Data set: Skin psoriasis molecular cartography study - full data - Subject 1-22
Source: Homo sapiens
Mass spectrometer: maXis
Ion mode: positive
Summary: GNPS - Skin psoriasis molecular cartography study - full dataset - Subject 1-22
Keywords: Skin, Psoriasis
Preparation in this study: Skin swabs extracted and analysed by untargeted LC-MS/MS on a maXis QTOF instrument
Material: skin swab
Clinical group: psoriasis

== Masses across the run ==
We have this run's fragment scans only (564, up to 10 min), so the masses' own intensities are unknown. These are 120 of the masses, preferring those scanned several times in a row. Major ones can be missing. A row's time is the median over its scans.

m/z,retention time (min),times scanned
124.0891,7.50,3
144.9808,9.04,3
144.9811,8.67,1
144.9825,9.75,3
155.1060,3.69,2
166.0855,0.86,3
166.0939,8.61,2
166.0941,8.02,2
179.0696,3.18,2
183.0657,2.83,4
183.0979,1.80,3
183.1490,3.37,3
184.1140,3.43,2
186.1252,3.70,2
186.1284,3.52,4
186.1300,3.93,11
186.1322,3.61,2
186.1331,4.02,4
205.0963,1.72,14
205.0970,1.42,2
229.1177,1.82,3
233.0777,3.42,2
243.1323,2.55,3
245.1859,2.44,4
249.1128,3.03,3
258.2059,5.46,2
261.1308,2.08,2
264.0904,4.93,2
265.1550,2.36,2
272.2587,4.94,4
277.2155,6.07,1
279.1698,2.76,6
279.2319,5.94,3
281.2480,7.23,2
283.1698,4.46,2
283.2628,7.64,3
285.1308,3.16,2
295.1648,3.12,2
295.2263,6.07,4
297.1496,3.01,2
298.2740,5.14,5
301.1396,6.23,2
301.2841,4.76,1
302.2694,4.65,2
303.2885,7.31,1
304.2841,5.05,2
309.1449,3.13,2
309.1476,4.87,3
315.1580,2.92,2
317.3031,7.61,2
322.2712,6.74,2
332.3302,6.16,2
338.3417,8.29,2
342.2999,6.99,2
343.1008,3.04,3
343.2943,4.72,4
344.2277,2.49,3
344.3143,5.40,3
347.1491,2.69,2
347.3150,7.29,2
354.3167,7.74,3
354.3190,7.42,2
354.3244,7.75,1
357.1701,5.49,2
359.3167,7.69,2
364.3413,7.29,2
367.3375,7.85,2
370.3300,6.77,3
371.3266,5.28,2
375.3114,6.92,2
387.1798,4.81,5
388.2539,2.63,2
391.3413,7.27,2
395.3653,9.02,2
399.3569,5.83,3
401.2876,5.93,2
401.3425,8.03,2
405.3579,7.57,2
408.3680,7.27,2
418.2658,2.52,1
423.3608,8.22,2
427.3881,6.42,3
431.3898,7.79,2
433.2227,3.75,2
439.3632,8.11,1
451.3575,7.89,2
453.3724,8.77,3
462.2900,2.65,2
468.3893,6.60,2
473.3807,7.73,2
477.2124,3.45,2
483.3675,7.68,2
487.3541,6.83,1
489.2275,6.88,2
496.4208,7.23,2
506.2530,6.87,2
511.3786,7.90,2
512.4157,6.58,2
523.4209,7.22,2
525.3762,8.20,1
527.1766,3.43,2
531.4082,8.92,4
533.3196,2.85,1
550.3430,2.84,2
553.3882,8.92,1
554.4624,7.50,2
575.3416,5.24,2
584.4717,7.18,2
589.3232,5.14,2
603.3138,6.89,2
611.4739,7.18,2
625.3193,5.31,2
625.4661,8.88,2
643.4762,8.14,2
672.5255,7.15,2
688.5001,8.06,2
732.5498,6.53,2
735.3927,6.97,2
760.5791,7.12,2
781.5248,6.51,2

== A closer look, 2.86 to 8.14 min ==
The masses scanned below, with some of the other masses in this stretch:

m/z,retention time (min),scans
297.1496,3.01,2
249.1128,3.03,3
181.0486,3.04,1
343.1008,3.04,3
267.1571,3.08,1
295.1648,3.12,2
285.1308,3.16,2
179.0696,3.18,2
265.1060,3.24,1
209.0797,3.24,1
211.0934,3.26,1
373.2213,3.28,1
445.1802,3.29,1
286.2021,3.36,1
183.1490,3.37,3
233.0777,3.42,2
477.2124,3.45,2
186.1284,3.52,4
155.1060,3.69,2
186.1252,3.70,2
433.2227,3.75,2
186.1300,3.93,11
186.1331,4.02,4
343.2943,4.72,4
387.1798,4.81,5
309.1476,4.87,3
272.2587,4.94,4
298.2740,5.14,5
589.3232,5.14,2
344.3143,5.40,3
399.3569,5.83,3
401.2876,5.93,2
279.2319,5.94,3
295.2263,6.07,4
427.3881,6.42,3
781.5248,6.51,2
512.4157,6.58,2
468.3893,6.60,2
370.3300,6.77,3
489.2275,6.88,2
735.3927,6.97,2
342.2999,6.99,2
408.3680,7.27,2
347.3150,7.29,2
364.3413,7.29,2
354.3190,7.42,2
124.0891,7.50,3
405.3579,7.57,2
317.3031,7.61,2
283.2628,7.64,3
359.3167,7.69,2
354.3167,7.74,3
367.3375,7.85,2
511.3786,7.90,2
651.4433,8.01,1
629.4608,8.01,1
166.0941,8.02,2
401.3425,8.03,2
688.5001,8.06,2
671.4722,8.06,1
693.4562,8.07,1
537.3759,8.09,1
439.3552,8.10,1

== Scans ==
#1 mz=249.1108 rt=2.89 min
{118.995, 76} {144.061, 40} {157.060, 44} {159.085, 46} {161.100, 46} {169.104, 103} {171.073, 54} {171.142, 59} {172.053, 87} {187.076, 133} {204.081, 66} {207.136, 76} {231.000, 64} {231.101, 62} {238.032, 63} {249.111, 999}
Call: Ion formula probably C14H17O4+. A better scan would help confirm this.

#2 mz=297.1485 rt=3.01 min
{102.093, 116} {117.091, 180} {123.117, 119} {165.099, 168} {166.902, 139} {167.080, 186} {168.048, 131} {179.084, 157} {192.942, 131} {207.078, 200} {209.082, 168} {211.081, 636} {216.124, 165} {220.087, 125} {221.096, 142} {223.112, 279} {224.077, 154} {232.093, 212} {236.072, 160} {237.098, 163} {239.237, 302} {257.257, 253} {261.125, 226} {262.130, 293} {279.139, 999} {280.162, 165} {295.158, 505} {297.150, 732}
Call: Likely formula C19H20O3 ([M+H]+, ion C19H21O3+). Some main peaks are unassigned, so the spectrum may be mixed.

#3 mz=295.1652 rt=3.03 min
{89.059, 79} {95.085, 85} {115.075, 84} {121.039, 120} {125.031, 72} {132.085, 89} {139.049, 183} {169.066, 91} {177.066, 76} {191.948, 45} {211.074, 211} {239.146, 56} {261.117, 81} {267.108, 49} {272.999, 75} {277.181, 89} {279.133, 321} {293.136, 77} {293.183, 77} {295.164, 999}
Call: Likely formula C15H22N2O4 ([M+H]+, ion C15H23N2O4+). A better scan would help confirm this. (p = 0.74).
Annotated peaks: m/z 95.085 C7H11+; m/z 115.075 C6H11O2+; m/z 121.039 C6H5N2O+; m/z 139.049 C6H7N2O2+; m/z 169.066 C12H9O+; m/z 177.066 C9H9N2O2+; m/z 279.133 C14H19N2O4+ (CH4 lost); m/z 295.164 C15H23N2O4+ precursor

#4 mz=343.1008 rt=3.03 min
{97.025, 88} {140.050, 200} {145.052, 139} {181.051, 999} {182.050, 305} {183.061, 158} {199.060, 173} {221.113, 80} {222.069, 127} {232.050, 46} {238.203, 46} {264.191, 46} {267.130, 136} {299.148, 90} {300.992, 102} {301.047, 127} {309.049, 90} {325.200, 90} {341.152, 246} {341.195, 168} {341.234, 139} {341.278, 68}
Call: Ion formula probably C15H19O9+. A better scan would help confirm this. Some main peaks are unassigned, so the spectrum may be mixed.

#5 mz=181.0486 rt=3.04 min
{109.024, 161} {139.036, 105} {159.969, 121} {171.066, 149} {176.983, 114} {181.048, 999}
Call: Composition C9H9O4+; not identified further. A better scan would help confirm this.

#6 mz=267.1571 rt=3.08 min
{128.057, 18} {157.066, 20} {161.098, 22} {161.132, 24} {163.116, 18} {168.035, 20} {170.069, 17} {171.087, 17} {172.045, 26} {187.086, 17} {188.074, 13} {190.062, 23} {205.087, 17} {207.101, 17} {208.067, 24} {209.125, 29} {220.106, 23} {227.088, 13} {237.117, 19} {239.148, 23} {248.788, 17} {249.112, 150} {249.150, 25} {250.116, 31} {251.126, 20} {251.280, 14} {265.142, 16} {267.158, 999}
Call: Composition C15H23O4+; not identified further. A better scan would help confirm this.

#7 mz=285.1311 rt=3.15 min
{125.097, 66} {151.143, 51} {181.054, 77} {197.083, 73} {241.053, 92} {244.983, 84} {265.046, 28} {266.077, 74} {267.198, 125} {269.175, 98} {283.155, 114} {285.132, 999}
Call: Ion formula probably C12H22NaO6+. This ion alone may not settle the call.

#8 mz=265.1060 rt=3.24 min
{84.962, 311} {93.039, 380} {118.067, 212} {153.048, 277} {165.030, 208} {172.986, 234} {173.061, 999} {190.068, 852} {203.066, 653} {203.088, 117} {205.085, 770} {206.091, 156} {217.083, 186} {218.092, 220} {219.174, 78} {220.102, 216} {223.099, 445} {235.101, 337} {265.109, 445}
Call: Composition C14H17O5+; not identified further. A better scan would help confirm this. Some main peaks are unassigned, so the spectrum may be mixed.

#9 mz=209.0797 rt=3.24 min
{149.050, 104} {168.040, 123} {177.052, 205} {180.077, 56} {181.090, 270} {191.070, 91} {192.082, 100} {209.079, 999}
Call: Likely formula C11H12O4 ([M+H]+, ion C11H13O4+).

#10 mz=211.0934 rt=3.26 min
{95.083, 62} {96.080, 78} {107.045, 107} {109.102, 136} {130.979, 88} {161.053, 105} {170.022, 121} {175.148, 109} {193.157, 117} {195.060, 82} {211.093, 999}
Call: Composition C9H16NaO4+; not identified further. A better scan would help confirm this.

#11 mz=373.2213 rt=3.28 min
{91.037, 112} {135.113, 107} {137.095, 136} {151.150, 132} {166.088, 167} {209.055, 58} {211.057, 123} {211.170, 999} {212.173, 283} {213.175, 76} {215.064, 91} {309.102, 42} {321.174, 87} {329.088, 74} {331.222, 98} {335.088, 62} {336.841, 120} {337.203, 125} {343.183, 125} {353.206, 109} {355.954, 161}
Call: Likely formula C19H32O7 ([M+H]+, ion C19H33O7+).

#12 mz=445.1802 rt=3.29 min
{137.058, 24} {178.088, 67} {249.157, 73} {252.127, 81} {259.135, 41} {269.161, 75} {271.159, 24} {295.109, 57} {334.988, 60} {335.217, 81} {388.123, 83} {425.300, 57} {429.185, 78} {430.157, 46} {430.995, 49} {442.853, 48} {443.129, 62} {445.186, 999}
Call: Ion formula probably C22H30NaO8+. A better scan would help confirm this.

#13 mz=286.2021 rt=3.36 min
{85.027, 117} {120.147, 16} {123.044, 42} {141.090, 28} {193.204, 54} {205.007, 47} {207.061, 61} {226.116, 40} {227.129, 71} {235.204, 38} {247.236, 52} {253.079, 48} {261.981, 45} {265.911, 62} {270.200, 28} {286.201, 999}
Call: Ion formula probably C15H28NO4+. A better scan would help confirm this.

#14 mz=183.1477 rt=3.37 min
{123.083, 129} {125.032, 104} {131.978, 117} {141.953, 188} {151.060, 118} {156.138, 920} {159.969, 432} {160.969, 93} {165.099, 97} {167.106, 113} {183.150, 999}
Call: Ion formula probably C10H19N2O+. A better scan would help confirm this.

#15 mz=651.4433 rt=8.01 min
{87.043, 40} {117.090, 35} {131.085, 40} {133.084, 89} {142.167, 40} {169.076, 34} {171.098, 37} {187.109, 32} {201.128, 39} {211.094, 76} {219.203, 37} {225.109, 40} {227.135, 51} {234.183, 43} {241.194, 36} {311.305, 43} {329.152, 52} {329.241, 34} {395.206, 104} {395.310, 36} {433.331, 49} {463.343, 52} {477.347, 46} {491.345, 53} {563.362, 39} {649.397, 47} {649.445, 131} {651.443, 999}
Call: Ion formula probably C35H64NaO9+. This ion alone may not settle the call.

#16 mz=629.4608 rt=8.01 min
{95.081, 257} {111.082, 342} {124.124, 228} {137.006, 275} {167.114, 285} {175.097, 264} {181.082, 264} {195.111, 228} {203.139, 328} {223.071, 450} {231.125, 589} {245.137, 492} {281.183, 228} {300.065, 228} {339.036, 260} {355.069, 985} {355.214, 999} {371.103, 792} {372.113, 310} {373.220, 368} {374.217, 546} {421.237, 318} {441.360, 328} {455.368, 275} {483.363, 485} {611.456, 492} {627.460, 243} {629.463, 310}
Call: Ion formula probably C35H65O9+. A better scan would help confirm this. Some main peaks are unassigned, so the spectrum may be mixed.

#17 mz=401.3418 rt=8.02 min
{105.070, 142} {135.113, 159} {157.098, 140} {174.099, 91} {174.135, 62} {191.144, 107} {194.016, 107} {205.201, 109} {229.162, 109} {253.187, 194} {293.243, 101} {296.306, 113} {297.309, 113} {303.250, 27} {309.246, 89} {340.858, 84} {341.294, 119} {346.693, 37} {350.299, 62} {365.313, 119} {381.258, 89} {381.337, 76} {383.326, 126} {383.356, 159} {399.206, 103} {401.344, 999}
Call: Ion formula probably C27H45O2+.

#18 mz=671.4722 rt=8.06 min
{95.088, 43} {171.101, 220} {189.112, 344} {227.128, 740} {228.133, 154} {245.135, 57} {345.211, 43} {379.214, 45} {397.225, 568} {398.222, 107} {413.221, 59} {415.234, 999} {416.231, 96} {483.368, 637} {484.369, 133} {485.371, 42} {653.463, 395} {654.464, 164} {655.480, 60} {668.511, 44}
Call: Ion formula probably C37H67O10+.
Annotated peaks: m/z 171.101 C9H15O3+; m/z 189.112 C9H17O4+; m/z 227.128 C12H19O4+; m/z 397.225 C21H33O7+; m/z 415.234 C21H35O8+; m/z 483.368 C28H51O6+; m/z 653.463 C37H65O9+ (H2O lost)

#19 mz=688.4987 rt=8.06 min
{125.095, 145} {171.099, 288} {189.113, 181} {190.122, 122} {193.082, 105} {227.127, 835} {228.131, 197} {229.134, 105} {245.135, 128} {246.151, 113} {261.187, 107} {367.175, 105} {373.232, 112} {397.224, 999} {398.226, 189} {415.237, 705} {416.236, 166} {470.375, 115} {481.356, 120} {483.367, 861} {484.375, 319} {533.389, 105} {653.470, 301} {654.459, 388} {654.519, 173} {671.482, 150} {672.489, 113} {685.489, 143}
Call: Composition C37H70NO10+; not identified further.

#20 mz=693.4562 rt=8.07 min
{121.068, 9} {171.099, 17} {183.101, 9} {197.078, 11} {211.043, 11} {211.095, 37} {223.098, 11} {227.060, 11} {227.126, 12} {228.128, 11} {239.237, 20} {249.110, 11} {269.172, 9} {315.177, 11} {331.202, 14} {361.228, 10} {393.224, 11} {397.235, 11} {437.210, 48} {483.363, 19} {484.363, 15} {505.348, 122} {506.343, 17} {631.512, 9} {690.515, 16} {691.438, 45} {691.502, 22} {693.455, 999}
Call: Ion formula probably C37H66NaO10+.
Annotated peaks: m/z 171.099 C7H16NaO3+; m/z 183.101 C10H15O3+; m/z 197.078 C8H14NaO4+; m/z 211.043 C6H11O8+; m/z 239.237 C16H31O+; m/z 269.172 C13H26NaO4+; m/z 315.177 C14H28NaO6+; m/z 483.363 C26H52NaO6+; m/z 693.455 C37H66NaO10+ precursor

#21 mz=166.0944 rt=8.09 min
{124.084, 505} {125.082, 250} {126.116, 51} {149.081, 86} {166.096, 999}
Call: Ion formula probably C6H13N3NaO+. A better scan would help confirm this. (p = 0.60).
Annotated peaks: m/z 124.084 C4H11N3Na+ (C2H2O lost); m/z 166.096 C6H13N3NaO+ precursor

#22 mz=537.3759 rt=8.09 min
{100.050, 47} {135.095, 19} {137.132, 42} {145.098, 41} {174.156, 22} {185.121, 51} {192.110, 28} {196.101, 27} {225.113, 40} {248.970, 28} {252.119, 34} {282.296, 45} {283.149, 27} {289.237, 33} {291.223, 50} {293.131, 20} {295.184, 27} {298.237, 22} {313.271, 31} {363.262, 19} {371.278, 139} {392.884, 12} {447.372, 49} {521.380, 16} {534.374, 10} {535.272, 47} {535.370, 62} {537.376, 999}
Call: Ion formula probably C29H54NaO7+. This ion alone may not settle the call.

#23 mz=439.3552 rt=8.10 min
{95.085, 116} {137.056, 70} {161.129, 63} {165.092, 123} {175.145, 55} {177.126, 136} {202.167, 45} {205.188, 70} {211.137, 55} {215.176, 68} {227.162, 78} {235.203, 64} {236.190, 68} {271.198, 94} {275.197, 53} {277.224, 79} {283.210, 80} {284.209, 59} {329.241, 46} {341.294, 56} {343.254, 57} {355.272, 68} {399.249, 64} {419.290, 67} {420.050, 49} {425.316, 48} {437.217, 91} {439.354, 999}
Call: Ion formula probably C30H47O2+. A better scan would help confirm this.

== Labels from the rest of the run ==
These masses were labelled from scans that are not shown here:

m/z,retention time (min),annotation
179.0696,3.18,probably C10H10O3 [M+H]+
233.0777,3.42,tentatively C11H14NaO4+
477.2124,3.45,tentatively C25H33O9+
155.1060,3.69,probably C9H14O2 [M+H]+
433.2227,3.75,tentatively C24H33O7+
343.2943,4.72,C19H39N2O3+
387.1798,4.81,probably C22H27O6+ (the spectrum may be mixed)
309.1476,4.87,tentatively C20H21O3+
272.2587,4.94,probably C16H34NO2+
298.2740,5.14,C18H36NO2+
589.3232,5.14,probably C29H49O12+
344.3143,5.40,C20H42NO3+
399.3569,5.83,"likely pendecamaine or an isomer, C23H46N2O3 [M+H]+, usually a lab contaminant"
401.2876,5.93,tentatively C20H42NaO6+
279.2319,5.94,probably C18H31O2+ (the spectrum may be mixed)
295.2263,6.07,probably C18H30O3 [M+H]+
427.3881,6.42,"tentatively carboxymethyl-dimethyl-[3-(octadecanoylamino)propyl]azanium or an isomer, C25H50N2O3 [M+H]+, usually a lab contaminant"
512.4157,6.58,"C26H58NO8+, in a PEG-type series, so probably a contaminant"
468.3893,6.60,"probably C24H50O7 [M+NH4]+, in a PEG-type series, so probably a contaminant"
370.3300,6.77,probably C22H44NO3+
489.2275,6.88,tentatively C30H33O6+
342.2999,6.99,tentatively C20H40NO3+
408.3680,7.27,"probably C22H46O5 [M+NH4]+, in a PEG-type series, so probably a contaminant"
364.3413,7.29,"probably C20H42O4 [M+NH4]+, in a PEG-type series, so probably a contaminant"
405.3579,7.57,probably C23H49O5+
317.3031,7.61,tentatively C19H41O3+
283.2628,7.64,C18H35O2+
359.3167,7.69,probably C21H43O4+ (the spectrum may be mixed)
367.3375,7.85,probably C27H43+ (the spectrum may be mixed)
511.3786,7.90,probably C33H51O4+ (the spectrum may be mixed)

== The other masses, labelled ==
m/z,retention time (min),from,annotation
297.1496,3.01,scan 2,probably C19H20O3 [M+H]+ (the spectrum may be mixed)
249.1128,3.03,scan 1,tentatively C14H17O4+
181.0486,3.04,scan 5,probably C9H9O4+
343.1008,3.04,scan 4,tentatively C15H19O9+ (the spectrum may be mixed)
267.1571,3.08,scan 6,probably C15H23O4+
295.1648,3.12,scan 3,probably C15H22N2O4 [M+H]+
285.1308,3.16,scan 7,tentatively C12H22NaO6+
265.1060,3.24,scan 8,probably C14H17O5+ (the spectrum may be mixed)
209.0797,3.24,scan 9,probably C11H12O4 [M+H]+
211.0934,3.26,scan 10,probably C9H16NaO4+
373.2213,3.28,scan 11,probably C19H32O7 [M+H]+
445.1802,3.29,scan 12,tentatively C22H30NaO8+
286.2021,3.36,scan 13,tentatively C15H28NO4+
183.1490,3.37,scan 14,tentatively C10H19N2O+
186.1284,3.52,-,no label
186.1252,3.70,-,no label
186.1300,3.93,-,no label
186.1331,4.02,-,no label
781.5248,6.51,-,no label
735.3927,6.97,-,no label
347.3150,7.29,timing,"probably [M+H]+ of the molecule that gives 364.3413 (C20H42O4), in a PEG-type series, so probably a contaminant"
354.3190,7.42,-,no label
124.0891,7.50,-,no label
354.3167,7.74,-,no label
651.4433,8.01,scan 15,tentatively C35H64NaO9+
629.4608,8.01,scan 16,tentatively C35H65O9+ (the spectrum may be mixed)
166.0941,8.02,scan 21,tentatively C6H13N3NaO+
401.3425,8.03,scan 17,tentatively C27H45O2+
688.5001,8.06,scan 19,probably C37H70NO10+
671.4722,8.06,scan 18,tentatively C37H67O10+
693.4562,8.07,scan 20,tentatively C37H66NaO10+
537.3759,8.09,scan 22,tentatively C29H54NaO7+
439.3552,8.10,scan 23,tentatively C30H47O2+

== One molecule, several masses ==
- At 7.29 min, 2 masses probably come from one molecule, C20H42O4, in a PEG-type series, so probably a contaminant: 364.3413 [M+NH4]+ and 347.3150 [M+H]+.